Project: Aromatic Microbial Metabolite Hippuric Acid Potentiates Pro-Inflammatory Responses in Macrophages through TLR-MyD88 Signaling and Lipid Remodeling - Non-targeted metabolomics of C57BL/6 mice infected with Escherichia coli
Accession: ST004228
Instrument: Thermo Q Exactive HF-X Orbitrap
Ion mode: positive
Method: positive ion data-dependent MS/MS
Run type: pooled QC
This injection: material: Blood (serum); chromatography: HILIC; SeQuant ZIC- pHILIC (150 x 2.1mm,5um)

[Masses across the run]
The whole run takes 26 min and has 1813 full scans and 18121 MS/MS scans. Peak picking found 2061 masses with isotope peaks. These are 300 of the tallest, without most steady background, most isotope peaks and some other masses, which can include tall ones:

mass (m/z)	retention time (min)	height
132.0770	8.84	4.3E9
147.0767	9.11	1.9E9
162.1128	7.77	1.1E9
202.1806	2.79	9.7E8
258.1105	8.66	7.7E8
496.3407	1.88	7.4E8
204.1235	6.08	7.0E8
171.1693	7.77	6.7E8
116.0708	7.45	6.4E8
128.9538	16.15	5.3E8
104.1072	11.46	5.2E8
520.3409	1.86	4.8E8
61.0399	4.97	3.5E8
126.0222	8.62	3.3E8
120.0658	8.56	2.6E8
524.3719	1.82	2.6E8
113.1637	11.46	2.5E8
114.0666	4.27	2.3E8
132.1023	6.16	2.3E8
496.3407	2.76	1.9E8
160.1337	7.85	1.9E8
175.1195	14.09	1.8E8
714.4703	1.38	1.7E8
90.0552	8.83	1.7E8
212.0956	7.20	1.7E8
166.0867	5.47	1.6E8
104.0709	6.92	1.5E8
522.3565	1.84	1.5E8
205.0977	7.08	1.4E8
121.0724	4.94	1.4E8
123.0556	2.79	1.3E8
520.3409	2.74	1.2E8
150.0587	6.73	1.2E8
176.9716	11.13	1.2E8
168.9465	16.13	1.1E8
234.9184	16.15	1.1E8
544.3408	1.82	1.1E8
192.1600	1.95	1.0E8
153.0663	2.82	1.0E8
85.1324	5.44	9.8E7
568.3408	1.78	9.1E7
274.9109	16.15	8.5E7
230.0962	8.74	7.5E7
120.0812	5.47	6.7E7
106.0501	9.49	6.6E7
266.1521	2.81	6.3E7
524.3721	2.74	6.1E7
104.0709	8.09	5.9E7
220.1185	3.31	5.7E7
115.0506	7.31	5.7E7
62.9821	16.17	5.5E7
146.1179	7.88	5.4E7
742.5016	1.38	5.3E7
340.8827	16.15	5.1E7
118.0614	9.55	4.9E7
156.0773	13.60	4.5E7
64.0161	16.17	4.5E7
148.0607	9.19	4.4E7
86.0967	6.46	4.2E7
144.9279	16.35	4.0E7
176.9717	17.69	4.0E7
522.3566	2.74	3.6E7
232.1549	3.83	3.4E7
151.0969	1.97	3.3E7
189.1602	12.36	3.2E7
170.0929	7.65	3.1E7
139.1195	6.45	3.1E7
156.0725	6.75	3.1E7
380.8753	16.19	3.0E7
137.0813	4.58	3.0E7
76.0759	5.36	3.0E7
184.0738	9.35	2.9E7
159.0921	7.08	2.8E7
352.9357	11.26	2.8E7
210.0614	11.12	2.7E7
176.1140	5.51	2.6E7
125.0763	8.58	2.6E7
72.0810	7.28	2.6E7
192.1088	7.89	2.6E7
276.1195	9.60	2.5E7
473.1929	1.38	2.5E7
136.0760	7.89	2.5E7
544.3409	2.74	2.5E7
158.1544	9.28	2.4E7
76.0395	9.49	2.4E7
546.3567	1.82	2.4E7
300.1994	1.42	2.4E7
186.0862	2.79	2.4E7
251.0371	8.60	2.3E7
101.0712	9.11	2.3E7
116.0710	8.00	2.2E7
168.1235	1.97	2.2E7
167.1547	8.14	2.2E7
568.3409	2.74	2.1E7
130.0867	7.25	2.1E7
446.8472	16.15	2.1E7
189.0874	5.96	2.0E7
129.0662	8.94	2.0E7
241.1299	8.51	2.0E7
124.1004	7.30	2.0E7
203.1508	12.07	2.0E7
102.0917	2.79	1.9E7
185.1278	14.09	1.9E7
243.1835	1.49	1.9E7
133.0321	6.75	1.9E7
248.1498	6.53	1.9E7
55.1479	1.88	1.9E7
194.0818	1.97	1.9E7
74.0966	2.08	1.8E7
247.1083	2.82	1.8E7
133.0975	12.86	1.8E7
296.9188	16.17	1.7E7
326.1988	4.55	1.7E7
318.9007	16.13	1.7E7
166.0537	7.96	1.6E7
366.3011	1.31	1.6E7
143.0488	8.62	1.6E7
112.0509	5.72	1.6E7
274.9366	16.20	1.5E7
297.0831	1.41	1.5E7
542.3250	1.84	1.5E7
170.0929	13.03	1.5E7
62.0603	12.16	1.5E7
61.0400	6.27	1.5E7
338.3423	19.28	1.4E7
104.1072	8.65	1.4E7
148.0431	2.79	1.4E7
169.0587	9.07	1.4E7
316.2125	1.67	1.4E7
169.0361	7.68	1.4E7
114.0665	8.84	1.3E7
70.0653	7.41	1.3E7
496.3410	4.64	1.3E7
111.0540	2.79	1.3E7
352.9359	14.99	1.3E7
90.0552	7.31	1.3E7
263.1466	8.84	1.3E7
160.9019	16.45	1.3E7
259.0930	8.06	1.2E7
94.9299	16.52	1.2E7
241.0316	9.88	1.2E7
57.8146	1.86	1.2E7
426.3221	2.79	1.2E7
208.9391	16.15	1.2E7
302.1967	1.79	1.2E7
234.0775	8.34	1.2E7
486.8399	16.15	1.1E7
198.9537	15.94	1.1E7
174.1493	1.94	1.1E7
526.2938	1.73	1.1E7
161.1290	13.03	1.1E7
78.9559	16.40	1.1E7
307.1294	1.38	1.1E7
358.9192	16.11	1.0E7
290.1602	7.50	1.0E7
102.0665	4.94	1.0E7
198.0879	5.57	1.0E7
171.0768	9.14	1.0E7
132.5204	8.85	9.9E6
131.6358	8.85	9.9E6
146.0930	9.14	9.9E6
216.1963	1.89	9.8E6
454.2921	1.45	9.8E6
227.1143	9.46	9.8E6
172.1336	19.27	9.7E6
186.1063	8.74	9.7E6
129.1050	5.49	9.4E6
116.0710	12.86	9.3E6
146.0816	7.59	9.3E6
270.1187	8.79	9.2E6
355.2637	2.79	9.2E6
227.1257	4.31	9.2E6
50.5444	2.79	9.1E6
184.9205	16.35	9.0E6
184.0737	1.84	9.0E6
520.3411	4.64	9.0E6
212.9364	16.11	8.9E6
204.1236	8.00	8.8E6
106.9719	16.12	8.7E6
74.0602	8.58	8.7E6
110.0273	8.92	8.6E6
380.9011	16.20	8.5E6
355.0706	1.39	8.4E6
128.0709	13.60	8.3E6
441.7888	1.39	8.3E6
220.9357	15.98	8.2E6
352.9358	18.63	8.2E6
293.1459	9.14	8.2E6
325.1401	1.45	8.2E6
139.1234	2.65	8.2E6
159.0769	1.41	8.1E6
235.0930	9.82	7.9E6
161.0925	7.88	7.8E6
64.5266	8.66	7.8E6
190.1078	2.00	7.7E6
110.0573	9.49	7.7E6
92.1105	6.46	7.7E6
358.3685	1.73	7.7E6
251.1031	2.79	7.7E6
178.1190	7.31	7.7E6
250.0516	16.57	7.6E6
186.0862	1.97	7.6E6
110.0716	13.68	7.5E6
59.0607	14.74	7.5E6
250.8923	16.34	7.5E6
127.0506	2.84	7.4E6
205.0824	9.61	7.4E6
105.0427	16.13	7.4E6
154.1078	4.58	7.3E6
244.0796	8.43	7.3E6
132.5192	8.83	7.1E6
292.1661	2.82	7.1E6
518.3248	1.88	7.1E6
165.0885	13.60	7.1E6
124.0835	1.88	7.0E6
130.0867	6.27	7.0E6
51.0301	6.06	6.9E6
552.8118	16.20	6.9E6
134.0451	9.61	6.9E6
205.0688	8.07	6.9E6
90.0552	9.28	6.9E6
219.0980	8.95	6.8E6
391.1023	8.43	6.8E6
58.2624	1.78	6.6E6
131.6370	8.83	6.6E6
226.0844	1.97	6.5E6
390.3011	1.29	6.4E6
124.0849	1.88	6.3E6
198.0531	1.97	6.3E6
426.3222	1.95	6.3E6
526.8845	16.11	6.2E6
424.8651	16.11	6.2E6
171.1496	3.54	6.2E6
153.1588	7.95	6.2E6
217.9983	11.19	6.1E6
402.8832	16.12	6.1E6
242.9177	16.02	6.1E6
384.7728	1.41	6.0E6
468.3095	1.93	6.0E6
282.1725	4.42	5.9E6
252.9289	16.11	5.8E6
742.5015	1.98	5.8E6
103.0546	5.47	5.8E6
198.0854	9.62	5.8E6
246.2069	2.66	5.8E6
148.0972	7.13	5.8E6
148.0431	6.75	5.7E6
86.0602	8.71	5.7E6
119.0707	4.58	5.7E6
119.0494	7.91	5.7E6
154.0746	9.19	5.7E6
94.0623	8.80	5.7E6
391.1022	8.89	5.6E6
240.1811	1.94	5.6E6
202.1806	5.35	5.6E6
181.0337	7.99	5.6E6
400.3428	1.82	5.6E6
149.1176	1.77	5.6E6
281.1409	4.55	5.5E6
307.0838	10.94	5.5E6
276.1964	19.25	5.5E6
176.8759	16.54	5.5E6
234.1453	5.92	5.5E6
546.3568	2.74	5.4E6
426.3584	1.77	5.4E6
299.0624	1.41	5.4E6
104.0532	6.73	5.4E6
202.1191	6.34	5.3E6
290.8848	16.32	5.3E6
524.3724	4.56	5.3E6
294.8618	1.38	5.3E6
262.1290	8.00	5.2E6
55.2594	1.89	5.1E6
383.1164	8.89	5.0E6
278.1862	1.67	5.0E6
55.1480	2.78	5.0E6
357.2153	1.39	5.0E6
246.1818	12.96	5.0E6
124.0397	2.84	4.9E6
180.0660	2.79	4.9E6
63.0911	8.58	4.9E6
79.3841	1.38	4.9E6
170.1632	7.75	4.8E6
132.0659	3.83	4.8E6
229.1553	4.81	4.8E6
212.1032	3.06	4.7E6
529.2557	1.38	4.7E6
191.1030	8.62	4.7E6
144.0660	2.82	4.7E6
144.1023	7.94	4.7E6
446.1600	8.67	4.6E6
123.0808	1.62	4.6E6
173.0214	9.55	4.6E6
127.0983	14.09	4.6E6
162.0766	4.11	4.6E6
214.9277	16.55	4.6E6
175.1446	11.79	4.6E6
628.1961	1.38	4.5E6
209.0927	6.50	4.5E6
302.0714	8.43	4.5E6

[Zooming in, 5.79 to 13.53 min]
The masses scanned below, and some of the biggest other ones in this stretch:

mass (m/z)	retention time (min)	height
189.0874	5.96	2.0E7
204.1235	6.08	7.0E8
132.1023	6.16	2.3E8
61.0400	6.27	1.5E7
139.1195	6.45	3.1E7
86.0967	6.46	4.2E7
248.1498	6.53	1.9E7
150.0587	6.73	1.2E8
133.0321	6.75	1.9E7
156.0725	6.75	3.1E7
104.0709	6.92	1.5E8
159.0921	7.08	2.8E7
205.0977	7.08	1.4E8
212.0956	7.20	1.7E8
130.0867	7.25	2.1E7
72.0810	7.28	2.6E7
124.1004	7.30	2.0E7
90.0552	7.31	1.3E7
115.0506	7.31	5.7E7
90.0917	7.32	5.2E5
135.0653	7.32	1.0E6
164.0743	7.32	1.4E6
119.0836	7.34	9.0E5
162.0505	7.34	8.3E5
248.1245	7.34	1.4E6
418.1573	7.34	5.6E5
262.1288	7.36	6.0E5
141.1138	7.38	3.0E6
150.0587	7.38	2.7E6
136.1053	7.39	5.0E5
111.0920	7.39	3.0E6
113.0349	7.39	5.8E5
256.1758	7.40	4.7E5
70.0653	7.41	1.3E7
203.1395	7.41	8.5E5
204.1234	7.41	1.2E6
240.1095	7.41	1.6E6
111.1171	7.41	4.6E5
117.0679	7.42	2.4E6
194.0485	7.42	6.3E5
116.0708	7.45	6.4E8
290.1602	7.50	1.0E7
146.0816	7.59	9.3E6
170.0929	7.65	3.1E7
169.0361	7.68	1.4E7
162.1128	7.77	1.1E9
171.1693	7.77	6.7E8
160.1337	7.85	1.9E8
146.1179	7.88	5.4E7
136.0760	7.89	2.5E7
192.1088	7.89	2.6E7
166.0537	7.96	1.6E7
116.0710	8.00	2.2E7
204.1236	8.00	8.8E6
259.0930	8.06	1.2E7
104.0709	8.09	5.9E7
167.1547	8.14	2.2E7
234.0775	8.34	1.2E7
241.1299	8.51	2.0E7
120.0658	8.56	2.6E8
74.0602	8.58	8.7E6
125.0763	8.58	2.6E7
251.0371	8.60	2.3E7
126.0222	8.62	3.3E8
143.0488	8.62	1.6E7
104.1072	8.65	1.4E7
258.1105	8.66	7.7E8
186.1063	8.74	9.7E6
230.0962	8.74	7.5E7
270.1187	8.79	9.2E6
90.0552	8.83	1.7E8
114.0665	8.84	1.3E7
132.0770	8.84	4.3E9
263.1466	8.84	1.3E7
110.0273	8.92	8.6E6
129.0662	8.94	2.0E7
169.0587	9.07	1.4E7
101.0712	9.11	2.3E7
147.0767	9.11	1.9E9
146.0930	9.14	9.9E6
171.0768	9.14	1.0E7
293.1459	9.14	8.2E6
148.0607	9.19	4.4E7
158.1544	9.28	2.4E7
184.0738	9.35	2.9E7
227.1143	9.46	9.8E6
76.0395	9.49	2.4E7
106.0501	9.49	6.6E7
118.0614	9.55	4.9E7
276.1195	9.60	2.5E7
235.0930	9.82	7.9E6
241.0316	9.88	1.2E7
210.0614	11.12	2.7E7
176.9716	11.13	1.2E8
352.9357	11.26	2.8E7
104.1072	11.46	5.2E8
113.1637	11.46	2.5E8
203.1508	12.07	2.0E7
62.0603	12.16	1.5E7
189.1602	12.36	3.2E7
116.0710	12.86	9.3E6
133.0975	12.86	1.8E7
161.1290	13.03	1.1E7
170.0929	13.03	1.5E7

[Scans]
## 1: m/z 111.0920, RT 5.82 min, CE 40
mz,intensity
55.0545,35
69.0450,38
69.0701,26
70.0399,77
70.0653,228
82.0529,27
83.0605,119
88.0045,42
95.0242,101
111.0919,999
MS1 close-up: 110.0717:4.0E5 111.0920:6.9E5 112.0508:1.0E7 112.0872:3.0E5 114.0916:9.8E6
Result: The ion is C6H11N2+.
Peak formulas, by exact mass: 55.0545 = C4H7+ (loss of C2H4N2); 69.0450 = C3H5N2+ (loss of C3H6); 69.0701 = C5H9+ (loss of CH2N2); 70.0653 = C4H8N+ (loss of C2H3N); 83.0605 = C4H7N2+ (loss of C2H4); 111.0919 = C6H11N2+ precursor

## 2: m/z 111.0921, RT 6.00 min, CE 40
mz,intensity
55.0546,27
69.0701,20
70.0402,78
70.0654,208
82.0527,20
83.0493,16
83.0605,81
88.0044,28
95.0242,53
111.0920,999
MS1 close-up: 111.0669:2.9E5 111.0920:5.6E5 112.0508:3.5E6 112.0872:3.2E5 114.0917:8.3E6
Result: The ion is C6H11N2+.
Peak formulas, by exact mass: 55.0546 = C4H7+ (loss of C2H4N2); 69.0701 = C5H9+ (loss of CH2N2); 70.0654 = C4H8N+ (loss of C2H3N); 83.0605 = C4H7N2+ (loss of C2H4); 111.0920 = C6H11N2+ precursor

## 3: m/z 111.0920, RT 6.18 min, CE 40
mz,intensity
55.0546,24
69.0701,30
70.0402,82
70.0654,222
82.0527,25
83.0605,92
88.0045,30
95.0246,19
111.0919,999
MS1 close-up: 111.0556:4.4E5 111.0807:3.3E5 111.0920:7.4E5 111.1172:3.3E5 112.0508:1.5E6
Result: The ion is C6H11N2+.
Peak formulas, by exact mass: 55.0546 = C4H7+ (loss of C2H4N2); 69.0701 = C5H9+ (loss of CH2N2); 70.0654 = C4H8N+ (loss of C2H3N); 83.0605 = C4H7N2+ (loss of C2H4); 111.0919 = C6H11N2+ precursor

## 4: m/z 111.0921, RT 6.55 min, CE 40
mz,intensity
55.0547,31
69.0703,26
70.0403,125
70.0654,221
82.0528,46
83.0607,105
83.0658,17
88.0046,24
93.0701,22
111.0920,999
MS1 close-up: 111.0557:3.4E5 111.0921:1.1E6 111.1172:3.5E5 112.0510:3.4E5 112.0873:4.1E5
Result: The ion is C6H11N2+.
Peak formulas, by exact mass: 55.0547 = C4H7+ (loss of C2H4N2); 69.0703 = C5H9+ (loss of CH2N2); 70.0654 = C4H8N+ (loss of C2H3N); 83.0607 = C4H7N2+ (loss of C2H4); 111.0920 = C6H11N2+ precursor

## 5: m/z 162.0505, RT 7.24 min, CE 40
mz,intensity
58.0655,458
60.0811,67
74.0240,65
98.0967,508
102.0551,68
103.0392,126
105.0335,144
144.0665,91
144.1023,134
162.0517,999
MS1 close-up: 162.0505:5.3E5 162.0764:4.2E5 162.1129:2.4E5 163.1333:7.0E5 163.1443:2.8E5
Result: Fragments with one fitting formula: 103.0392 C4H7O3+, 74.0240 C2H4NO2+. The spectrum may be mixed.

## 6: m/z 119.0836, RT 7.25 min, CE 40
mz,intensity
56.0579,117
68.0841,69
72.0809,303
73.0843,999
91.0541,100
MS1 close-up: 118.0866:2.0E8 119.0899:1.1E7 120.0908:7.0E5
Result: Fragments with one fitting formula: 91.0541 C7H7+. The spectrum may be mixed.

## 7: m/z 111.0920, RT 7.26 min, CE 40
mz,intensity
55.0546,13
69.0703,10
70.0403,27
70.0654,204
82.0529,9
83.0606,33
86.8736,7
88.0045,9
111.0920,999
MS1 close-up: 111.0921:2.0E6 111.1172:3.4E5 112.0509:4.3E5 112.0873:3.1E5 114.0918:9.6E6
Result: The ion is C6H11N2+.
Peak formulas, by exact mass: 55.0546 = C4H7+ (loss of C2H4N2); 69.0703 = C5H9+ (loss of CH2N2); 70.0654 = C4H8N+ (loss of C2H3N); 83.0606 = C4H7N2+ (loss of C2H4); 111.0920 = C6H11N2+ precursor

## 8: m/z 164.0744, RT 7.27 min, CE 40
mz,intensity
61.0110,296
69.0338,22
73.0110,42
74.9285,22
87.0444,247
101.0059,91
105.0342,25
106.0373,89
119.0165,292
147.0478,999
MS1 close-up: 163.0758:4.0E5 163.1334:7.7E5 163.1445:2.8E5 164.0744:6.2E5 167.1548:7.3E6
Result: The ion is C6H14NO2S+. Likely class: Carboxylic acids and derivatives.
Peak formulas, by exact mass: 61.0110 = C2H5S+; 73.0110 = C3H5S+ (loss of C3H9NO2); 87.0444 = C4H7O2+ (loss of C2H7NS); 101.0059 = C4H5OS+; 119.0165 = C4H7O2S+ (loss of C2H7N); 147.0478 = C6H11O2S+ (loss of NH3)

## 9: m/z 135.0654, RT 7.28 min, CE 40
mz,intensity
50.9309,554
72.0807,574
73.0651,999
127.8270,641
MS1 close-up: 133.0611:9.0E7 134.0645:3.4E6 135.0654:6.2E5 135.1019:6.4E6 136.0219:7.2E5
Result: Ion C5H11O4+, likely [M+H]+ of C5H10O4; structure open. Much of the strong signal is not assigned to this ion. The spectrum may be mixed.

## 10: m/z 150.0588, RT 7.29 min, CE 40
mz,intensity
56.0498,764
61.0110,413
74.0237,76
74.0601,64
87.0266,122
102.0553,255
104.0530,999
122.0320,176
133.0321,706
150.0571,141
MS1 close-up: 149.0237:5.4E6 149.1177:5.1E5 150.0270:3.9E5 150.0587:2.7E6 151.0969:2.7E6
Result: [M+H]+ of Methionine (C5H11NO2S); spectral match. CSCCC(N)C(=O)O.
Peak formulas, by exact mass: 56.0498 = C3H6N+ (loss of C2H6O2S); 61.0110 = C2H5S+ (loss of C3H7NO2); 74.0237 = C2H4NO2+ (loss of C3H8S); 74.0601 = C3H8NO+ (loss of C2H4OS); 87.0266 = C4H7S+ (loss of CH5NO2); 102.0553 = C4H8NO2+ (loss of CH4S); 104.0530 = C4H10NS+ (loss of CH2O2); 133.0321 = C5H9O2S+ (loss of NH3); 150.0571 = C5H12NO2S+ precursor

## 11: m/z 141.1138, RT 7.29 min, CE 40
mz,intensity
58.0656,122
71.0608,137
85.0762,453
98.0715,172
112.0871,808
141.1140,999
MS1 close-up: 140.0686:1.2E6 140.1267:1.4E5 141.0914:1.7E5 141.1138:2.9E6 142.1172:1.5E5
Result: Neutral formula C6H12N4 ([M+H]+); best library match Methenamine, SMILES C1N2CN3CN1CN(C2)C3.
Peak formulas, by exact mass: 58.0656 = C3H8N+ (loss of C3H5N3); 71.0608 = C3H7N2+ (loss of C3H6N2); 85.0762 = C4H9N2+ (loss of C2H4N2); 98.0715 = C4H8N3+ (loss of C2H5N); 112.0871 = C5H10N3+ (loss of CH3N); 141.1140 = C6H13N4+ precursor

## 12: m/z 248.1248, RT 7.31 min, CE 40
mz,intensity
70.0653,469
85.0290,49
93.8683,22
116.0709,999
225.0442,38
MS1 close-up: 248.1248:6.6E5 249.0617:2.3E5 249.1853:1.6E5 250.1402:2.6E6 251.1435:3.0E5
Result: Best ion formula, uncertain: C9H18N3O5+. Likely class: Carboxylic acids and derivatives.
Peak formulas, by exact mass: 70.0653 = C4H8N+; 85.0290 = C4H5O2+; 116.0709 = C5H10NO2+

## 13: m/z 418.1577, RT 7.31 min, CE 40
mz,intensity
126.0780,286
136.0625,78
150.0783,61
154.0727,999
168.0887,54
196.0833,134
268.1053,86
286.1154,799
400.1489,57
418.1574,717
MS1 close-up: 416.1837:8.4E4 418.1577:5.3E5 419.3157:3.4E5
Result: Ion C15H24N5O9+, likely [M+H]+ of C15H23N5O9; structure open.
Peak formulas, by exact mass: 136.0625 = C5H6N5+; 150.0783 = C6H8N5+; 154.0727 = C5H8N5O+; 168.0887 = C6H10N5O+; 196.0833 = C7H10N5O2+; 268.1053 = C10H14N5O4+; 286.1154 = C10H16N5O5+; 400.1489 = C15H22N5O8+ (loss of H2O); 418.1574 = C15H24N5O9+ precursor

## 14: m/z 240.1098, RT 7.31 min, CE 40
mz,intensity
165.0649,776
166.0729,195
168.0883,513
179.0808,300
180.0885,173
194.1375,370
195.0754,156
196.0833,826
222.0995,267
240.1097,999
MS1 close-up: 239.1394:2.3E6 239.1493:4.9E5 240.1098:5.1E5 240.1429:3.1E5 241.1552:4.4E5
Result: [M+H]+ of C9H13N5O3. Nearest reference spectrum Dihydrobiopterin, CC(O)C(O)C1=Nc2c(O)nc(=N)[nH]c2NC1; the fit is partial, so an isomer is as likely. (Pteridines and derivatives).
Peak formulas, by exact mass: 165.0649 = C6H7N5O+•; 166.0729 = C6H8N5O+ (loss of C3H6O2); 168.0883 = C6H10N5O+ (loss of C3H4O2); 179.0808 = C7H9N5O+•; 180.0885 = C7H10N5O+ (loss of C2H4O2); 195.0754 = C7H9N5O2+•; 196.0833 = C7H10N5O2+ (loss of C2H4O); 222.0995 = C9H12N5O2+ (loss of H2O); 240.1097 = C9H14N5O3+ precursor

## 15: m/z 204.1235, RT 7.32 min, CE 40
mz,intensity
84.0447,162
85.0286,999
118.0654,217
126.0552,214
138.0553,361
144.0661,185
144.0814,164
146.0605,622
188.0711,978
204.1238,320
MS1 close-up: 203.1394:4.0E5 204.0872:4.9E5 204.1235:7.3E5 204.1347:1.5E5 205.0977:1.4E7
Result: The ion is C9H18NO4+.
Peak formulas, by exact mass: 84.0447 = C4H6NO+; 85.0286 = C4H5O2+; 118.0654 = C8H8N+; 126.0552 = C6H8NO2+; 138.0553 = C7H8NO2+; 144.0661 = C6H10NO3+ (loss of C3H8O); 204.1238 = C9H18NO4+ precursor

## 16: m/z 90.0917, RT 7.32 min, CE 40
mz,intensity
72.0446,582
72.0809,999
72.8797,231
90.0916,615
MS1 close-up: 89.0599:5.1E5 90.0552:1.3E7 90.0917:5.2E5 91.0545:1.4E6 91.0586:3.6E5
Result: The ion is C4H12NO+. May be an in-source fragment.
Peak formulas, by exact mass: 72.0809 = C4H10N+ (loss of H2O); 90.0916 = C4H12NO+ precursor

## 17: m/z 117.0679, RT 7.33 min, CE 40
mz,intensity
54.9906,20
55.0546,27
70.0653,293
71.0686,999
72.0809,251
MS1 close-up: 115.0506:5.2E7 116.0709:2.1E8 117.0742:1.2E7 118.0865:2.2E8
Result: Fragments with one fitting formula: 70.0653 C4H8N+. Possible markers: 70.0653 (proline immonium). The spectrum may be mixed.

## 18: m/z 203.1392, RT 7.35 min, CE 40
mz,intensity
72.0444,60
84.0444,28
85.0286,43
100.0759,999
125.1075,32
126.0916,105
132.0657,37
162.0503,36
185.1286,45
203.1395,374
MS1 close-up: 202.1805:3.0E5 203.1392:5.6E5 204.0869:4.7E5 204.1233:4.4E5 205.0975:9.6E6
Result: The ion is C9H19N2O3+.
Peak formulas, by exact mass: 72.0444 = C3H6NO+; 85.0286 = C4H5O2+; 100.0759 = C5H10NO+; 126.0916 = C7H12NO+ (loss of C2H7NO2); 185.1286 = C9H17N2O2+ (loss of H2O); 203.1395 = C9H19N2O3+ precursor

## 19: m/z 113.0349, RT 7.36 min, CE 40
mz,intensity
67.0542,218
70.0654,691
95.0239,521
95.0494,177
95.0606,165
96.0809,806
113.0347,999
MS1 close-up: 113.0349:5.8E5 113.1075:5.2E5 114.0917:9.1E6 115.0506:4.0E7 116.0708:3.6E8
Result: Best ion formula, uncertain: C4H5N2O2+. This spectrum alone may not be enough to confirm it. The spectrum may be mixed.

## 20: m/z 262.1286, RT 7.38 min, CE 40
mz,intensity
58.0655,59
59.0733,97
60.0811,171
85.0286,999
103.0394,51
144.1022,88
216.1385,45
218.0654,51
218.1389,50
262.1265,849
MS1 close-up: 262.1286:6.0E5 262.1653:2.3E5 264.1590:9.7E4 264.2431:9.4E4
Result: [M+H]+ of CAR 4:1;O2, C11H19NO6 (rule-based lipid annotation).
Peak formulas, by exact mass: 58.0655 = C3H8N+; 60.0811 = C3H10N+; 85.0286 = C4H5O2+; 103.0394 = C4H7O3+; 144.1022 = C7H14NO2+; 218.1389 = C10H20NO4+ (loss of CO2); 262.1265 = C11H20NO6+ precursor

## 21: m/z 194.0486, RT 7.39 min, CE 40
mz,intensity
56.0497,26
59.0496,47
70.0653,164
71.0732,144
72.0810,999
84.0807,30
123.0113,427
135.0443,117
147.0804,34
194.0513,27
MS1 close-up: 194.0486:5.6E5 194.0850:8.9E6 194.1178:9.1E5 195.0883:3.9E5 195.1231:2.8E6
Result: Best ion formula, uncertain: C6H12NO4S+. The spectrum may be mixed.
Peak formulas, by exact mass: 59.0496 = C3H7O+; 70.0653 = C4H8N+; 72.0810 = C4H10N+; 123.0113 = C3H7O3S+ (loss of C3H5NO)

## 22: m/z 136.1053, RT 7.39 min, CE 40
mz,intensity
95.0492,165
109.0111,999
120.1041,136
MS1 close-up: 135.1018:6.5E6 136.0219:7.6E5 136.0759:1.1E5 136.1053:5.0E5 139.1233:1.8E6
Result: Best ion formula, uncertain: C6H15O3+. The selected precursor is its M+1 isotope peak. The spectrum may be mixed.

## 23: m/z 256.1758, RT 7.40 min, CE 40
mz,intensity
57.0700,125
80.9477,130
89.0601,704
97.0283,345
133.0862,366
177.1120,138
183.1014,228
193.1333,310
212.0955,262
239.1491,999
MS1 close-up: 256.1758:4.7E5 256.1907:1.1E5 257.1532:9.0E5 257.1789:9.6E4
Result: [M+NH4]+ of C10H22O6; a weak lead is pentaethylene glycol, OCCOCCOCCOCCOCCO or something close to it.
Possible structures for C10H22O6 [M+NH4]+ (probability): pentaethylene glycol, OCCOCCOCCOCCOCCO 0.42; something else 0.58
Peak formulas, by exact mass: 57.0700 = C4H9+; 89.0601 = C4H9O2+; 97.0283 = C5H5O2+; 133.0862 = C6H13O3+; 177.1120 = C8H17O4+; 239.1491 = C10H23O6+ (loss of NH3)

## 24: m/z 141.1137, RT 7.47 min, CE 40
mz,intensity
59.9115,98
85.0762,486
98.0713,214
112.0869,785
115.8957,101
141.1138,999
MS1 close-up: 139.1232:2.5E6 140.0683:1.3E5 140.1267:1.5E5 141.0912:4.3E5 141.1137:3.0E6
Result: Likely Methenamine, C1N2CN3CN1CN(C2)C3 or a close isomer (C6H12N4, [M+H]+).
Possible structures for C6H12N4 [M+H]+ (probability): Methenamine, C1N2CN3CN1CN(C2)C3 0.15; something else 0.85
Peak formulas, by exact mass: 85.0762 = C4H9N2+ (loss of C2H4N2); 98.0713 = C4H8N3+ (loss of C2H5N); 112.0869 = C5H10N3+ (loss of CH3N); 141.1138 = C6H13N4+ precursor

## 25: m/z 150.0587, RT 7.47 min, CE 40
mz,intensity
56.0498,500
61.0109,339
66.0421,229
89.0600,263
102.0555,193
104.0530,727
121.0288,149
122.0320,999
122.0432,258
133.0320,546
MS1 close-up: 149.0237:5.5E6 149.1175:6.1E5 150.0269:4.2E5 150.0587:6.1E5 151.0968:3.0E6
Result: The ion is C5H12NO2S+. Likely class: Carboxylic acids and derivatives.
Peak formulas, by exact mass: 56.0498 = C3H6N+ (loss of C2H6O2S); 61.0109 = C2H5S+ (loss of C3H7NO2); 89.0600 = C4H9O2+ (loss of CH3NS); 102.0555 = C4H8NO2+ (loss of CH4S); 104.0530 = C4H10NS+ (loss of CH2O2); 133.0320 = C5H9O2S+ (loss of NH3)

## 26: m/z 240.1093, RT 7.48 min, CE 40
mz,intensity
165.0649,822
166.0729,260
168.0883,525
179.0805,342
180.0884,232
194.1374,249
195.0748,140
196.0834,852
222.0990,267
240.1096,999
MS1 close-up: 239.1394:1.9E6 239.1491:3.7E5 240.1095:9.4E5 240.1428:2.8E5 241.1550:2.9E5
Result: C9H13N5O3, seen as [M+H]+. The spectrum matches Dihydrobiopterin, C1(C(O)C(C)O)=Nc2c(O)nc(=N)[nH]c2NC1 (MSI level 2). Stereochemistry is not determined.
Peak formulas, by exact mass: 165.0649 = C6H7N5O+•; 166.0729 = C6H8N5O+ (loss of C3H6O2); 168.0883 = C6H10N5O+ (loss of C3H4O2); 179.0805 = C7H9N5O+•; 180.0884 = C7H10N5O+ (loss of C2H4O2); 195.0748 = C7H9N5O2+•; 196.0834 = C7H10N5O2+ (loss of C2H4O); 222.0990 = C9H12N5O2+ (loss of H2O); 240.1096 = C9H14N5O3+ precursor

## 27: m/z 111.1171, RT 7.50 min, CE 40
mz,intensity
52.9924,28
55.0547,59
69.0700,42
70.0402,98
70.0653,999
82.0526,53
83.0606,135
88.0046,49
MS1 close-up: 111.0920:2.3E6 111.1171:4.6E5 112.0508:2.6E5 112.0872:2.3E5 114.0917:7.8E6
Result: Fragments with one fitting formula: 55.0547 C4H7+. The spectrum may be mixed.

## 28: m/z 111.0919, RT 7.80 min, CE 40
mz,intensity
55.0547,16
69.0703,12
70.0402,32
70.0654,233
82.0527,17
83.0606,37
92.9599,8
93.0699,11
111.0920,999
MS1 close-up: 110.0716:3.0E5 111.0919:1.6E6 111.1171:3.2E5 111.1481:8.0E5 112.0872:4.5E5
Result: The ion is C6H11N2+.
Peak formulas, by exact mass: 55.0547 = C4H7+ (loss of C2H4N2); 69.0703 = C5H9+ (loss of CH2N2); 70.0654 = C4H8N+ (loss of C2H3N); 83.0606 = C4H7N2+ (loss of C2H4); 111.0920 = C6H11N2+ precursor

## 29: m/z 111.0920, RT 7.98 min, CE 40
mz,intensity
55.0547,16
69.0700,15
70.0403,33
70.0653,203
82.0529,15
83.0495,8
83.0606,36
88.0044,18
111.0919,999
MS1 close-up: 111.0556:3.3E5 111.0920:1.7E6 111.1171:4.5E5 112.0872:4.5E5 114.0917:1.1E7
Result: The ion is C6H11N2+.
Peak formulas, by exact mass: 55.0547 = C4H7+ (loss of C2H4N2); 69.0700 = C5H9+ (loss of CH2N2); 70.0653 = C4H8N+ (loss of C2H3N); 83.0606 = C4H7N2+ (loss of C2H4); 111.0919 = C6H11N2+ precursor

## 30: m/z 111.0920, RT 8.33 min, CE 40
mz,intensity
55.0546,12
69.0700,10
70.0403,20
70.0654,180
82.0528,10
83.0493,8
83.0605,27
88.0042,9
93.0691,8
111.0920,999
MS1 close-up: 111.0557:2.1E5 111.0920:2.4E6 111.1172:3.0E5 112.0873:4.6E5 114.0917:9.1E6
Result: The ion is C6H11N2+.
Peak formulas, by exact mass: 55.0546 = C4H7+ (loss of C2H4N2); 69.0700 = C5H9+ (loss of CH2N2); 70.0654 = C4H8N+ (loss of C2H3N); 83.0605 = C4H7N2+ (loss of C2H4); 111.0920 = C6H11N2+ precursor

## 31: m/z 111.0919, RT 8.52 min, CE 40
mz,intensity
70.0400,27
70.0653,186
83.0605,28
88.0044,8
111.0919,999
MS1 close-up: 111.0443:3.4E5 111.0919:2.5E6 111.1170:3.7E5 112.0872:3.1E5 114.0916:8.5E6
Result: The ion is C6H11N2+.
Peak formulas, by exact mass: 70.0653 = C4H8N+ (loss of C2H3N); 83.0605 = C4H7N2+ (loss of C2H4); 111.0919 = C6H11N2+ precursor

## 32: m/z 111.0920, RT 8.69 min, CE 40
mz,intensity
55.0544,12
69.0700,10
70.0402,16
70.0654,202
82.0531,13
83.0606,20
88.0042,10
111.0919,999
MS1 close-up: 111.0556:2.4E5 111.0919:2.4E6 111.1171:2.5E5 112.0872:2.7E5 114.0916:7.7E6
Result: The ion is C6H11N2+.
Peak formulas, by exact mass: 55.0544 = C4H7+ (loss of C2H4N2); 69.0700 = C5H9+ (loss of CH2N2); 70.0654 = C4H8N+ (loss of C2H3N); 83.0606 = C4H7N2+ (loss of C2H4); 111.0919 = C6H11N2+ precursor

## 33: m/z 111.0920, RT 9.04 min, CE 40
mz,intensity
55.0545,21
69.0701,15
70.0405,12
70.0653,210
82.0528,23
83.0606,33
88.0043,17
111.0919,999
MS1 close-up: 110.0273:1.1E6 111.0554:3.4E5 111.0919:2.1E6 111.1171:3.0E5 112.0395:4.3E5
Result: The ion is C6H11N2+.
Peak formulas, by exact mass: 55.0545 = C4H7+ (loss of C2H4N2); 69.0701 = C5H9+ (loss of CH2N2); 70.0653 = C4H8N+ (loss of C2H3N); 83.0606 = C4H7N2+ (loss of C2H4); 111.0919 = C6H11N2+ precursor

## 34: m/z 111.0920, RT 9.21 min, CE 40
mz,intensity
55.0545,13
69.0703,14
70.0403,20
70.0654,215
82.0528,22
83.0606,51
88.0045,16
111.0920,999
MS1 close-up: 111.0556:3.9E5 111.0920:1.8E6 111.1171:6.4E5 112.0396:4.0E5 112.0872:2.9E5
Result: The ion is C6H11N2+.
Peak formulas, by exact mass: 55.0545 = C4H7+ (loss of C2H4N2); 69.0703 = C5H9+ (loss of CH2N2); 70.0654 = C4H8N+ (loss of C2H3N); 83.0606 = C4H7N2+ (loss of C2H4); 111.0920 = C6H11N2+ precursor

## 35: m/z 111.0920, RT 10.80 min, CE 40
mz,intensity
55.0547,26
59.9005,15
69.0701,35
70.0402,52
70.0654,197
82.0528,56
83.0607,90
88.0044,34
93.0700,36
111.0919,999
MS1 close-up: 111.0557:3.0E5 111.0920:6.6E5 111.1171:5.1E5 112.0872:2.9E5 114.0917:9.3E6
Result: The ion is C6H11N2+.
Peak formulas, by exact mass: 55.0547 = C4H7+ (loss of C2H4N2); 69.0701 = C5H9+ (loss of CH2N2); 70.0654 = C4H8N+ (loss of C2H3N); 83.0607 = C4H7N2+ (loss of C2H4); 111.0919 = C6H11N2+ precursor

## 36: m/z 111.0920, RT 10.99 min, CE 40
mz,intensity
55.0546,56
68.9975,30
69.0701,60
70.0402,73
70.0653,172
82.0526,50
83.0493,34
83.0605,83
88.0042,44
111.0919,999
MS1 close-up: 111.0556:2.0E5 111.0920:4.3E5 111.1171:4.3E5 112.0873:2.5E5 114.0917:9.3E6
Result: The ion is C6H11N2+.
Peak formulas, by exact mass: 55.0546 = C4H7+ (loss of C2H4N2); 69.0701 = C5H9+ (loss of CH2N2); 70.0653 = C4H8N+ (loss of C2H3N); 83.0605 = C4H7N2+ (loss of C2H4); 111.0919 = C6H11N2+ precursor

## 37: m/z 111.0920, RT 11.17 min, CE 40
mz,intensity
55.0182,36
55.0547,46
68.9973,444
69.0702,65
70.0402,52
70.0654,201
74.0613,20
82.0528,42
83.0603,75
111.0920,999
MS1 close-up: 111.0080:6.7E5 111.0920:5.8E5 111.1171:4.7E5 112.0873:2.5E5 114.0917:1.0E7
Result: The ion is C6H11N2+. The spectrum may be mixed.

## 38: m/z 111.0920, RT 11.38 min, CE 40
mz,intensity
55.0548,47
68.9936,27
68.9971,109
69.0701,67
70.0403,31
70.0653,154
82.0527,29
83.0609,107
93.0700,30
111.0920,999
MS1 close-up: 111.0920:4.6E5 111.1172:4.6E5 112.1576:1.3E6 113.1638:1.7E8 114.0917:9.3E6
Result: The ion is C6H11N2+.
Peak formulas, by exact mass: 55.0548 = C4H7+ (loss of C2H4N2); 69.0701 = C5H9+ (loss of CH2N2); 70.0653 = C4H8N+ (loss of C2H3N); 83.0609 = C4H7N2+ (loss of C2H4); 111.0920 = C6H11N2+ precursor

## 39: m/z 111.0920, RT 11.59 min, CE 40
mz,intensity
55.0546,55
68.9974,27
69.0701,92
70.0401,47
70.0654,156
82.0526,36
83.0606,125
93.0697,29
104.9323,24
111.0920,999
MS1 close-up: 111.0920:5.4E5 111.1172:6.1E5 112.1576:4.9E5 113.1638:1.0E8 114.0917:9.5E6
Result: The ion is C6H11N2+.
Peak formulas, by exact mass: 55.0546 = C4H7+ (loss of C2H4N2); 69.0701 = C5H9+ (loss of CH2N2); 70.0654 = C4H8N+ (loss of C2H3N); 83.0606 = C4H7N2+ (loss of C2H4); 111.0920 = C6H11N2+ precursor

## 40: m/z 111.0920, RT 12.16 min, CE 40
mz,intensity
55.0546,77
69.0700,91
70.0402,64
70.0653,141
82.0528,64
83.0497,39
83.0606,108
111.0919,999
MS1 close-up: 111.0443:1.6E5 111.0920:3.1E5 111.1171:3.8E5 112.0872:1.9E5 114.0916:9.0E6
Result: The ion is C6H11N2+.
Peak formulas, by exact mass: 55.0546 = C4H7+ (loss of C2H4N2); 69.0700 = C5H9+ (loss of CH2N2); 70.0653 = C4H8N+ (loss of C2H3N); 83.0606 = C4H7N2+ (loss of C2H4); 111.0919 = C6H11N2+ precursor

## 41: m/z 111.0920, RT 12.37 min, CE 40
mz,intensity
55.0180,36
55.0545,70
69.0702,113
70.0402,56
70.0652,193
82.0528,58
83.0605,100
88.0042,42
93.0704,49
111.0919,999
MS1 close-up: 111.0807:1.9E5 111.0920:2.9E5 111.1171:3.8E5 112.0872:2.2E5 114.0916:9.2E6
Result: The ion is C6H11N2+.
Peak formulas, by exact mass: 55.0545 = C4H7+ (loss of C2H4N2); 69.0702 = C5H9+ (loss of CH2N2); 70.0652 = C4H8N+ (loss of C2H3N); 83.0605 = C4H7N2+ (loss of C2H4); 111.0919 = C6H11N2+ precursor

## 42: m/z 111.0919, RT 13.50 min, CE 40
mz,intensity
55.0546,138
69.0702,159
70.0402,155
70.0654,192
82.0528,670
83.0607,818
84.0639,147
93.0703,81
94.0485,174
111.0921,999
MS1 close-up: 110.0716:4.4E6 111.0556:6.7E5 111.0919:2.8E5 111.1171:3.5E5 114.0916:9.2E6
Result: The ion is C6H11N2+.
Peak formulas, by exact mass: 55.0546 = C4H7+ (loss of C2H4N2); 69.0702 = C5H9+ (loss of CH2N2); 70.0654 = C4H8N+ (loss of C2H3N); 83.0607 = C4H7N2+ (loss of C2H4); 111.0921 = C6H11N2+ precursor

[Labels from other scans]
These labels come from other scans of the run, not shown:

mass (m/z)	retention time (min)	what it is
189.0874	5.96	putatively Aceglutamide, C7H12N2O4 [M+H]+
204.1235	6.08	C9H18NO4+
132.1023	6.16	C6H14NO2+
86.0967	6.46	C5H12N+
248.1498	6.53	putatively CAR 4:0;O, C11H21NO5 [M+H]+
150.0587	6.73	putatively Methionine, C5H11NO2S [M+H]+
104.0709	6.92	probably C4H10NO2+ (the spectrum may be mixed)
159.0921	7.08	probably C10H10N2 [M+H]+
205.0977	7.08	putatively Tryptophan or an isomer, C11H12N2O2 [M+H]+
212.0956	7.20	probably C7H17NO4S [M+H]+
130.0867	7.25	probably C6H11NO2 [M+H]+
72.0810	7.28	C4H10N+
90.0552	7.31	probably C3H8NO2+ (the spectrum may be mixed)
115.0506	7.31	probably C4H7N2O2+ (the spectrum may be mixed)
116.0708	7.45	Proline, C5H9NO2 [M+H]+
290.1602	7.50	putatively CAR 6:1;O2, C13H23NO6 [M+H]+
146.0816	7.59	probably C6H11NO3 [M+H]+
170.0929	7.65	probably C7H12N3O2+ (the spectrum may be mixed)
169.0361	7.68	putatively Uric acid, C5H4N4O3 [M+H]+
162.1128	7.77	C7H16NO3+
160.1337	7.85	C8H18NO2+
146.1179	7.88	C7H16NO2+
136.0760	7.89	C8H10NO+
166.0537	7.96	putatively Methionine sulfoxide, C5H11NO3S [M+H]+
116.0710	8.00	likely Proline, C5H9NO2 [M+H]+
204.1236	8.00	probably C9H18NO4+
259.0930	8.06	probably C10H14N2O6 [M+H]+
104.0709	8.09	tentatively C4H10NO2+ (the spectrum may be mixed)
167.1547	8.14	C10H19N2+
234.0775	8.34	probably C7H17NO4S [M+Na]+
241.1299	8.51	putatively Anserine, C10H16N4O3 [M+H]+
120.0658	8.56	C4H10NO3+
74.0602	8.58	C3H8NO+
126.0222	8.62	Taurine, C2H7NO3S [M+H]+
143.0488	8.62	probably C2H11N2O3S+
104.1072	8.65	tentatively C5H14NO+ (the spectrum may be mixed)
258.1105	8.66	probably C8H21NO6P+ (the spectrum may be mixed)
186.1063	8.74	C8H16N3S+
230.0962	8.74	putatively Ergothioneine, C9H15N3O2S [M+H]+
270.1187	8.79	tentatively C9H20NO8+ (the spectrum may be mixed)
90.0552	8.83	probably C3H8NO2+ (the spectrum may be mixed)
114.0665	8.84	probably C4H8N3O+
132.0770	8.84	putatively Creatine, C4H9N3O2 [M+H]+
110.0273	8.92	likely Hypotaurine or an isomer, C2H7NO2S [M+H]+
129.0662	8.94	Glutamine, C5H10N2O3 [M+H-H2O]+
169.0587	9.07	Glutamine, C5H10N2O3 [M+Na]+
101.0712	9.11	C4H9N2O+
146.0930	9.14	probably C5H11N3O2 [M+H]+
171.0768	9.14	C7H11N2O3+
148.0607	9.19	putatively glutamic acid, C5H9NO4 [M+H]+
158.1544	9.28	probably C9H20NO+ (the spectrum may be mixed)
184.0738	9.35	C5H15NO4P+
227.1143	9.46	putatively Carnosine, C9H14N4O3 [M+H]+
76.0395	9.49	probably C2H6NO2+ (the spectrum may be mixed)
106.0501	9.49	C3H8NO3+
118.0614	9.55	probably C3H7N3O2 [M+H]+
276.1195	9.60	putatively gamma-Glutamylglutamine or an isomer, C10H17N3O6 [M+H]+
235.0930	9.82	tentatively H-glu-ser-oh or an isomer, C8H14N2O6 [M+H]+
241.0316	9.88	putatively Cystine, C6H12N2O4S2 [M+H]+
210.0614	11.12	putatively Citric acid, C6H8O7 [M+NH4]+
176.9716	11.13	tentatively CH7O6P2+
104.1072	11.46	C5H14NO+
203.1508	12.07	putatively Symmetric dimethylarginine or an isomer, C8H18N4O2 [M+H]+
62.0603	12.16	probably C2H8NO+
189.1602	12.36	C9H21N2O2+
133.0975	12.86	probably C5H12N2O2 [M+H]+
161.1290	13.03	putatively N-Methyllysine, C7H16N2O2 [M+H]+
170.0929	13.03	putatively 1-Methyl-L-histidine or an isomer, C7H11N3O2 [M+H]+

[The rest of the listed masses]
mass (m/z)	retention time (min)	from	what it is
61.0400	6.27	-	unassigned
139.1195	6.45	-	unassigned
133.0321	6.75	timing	probably [M+H-NH3]+ of the molecule that gives 150.0587 (putatively Methionine)
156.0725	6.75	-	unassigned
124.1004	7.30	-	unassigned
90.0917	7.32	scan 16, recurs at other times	C4H12NO+ (perhaps background, or a peak's tail)
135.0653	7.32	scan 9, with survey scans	probably an isotope peak of 133.0611, and not the ion that its scan alone suggests
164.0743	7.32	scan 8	C6H14NO2S+
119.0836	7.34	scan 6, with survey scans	probably an isotope peak of 118.0865
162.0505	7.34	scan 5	unassigned
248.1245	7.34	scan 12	tentatively C9H18N3O5+
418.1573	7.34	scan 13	probably C15H23N5O9 [M+H]+
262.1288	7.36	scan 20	CAR 4:1;O2, C11H19NO6 [M+H]+
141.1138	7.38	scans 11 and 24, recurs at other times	putatively Methenamine, C6H12N4 [M+H]+, usually a lab contaminant (perhaps background, or a peak's tail)
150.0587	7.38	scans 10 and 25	putatively Methionine, C5H11NO2S [M+H]+
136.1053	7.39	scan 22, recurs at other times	perhaps an isotope peak of C6H15O3+ (perhaps background, or a peak's tail)
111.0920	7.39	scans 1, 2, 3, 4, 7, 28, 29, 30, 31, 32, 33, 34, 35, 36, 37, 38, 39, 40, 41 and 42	C6H11N2+
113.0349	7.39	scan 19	tentatively C4H5N2O2+ (the spectrum may be mixed)
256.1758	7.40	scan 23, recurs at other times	tentatively pentaethylene glycol or an isomer, C10H22O6 [M+NH4]+, usually a lab contaminant (perhaps background, or a peak's tail)
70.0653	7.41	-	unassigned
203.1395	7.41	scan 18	C9H19N2O3+
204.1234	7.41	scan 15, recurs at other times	C9H18NO4+ (perhaps background, or a peak's tail)
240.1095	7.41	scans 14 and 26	putatively Dihydrobiopterin, C9H13N5O3 [M+H]+
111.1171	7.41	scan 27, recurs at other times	unassigned (perhaps background, or a peak's tail)
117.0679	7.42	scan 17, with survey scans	probably an isotope peak of 116.0708
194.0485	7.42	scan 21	tentatively C6H12NO4S+ (the spectrum may be mixed)
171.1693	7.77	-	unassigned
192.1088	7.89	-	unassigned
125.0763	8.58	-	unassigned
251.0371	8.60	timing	probably [2M+H]+ of the molecule that gives 126.0222 (Taurine)
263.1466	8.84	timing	probably [2M+H]+ of the molecule that gives 132.0770 (putatively Creatine)
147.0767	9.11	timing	probably [M+H]+ of the molecule that gives 169.0587 (Glutamine)
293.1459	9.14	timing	probably [2M+H]+ of the molecule that gives 169.0587 (Glutamine)
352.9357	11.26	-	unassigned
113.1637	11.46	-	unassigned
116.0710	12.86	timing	probably [M+H-NH3]+ of the molecule that gives 133.0975 (C5H12N2O2)

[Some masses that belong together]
- At 6.73 min, 2 masses probably come from one molecule, putatively Methionine (C5H11NO2S): 150.0587 [M+H]+ and 133.0321 [M+H-NH3]+.
- At 8.62 min, 2 masses probably come from one molecule, Taurine (C2H7NO3S): 126.0222 [M+H]+ and 251.0371 [2M+H]+.
- At 8.84 min, 2 masses probably come from one molecule, putatively Creatine (C4H9N3O2): 132.0770 [M+H]+ and 263.1466 [2M+H]+.
- At 9.07 min, 3 masses probably come from one molecule, Glutamine (C5H10N2O3): 169.0587 [M+Na]+, 147.0767 [M+H]+ and 293.1459 [2M+H]+.
- At 12.86 min, 2 masses probably come from one molecule, C5H12N2O2: 133.0975 [M+H]+ and 116.0710 [M+H-NH3]+.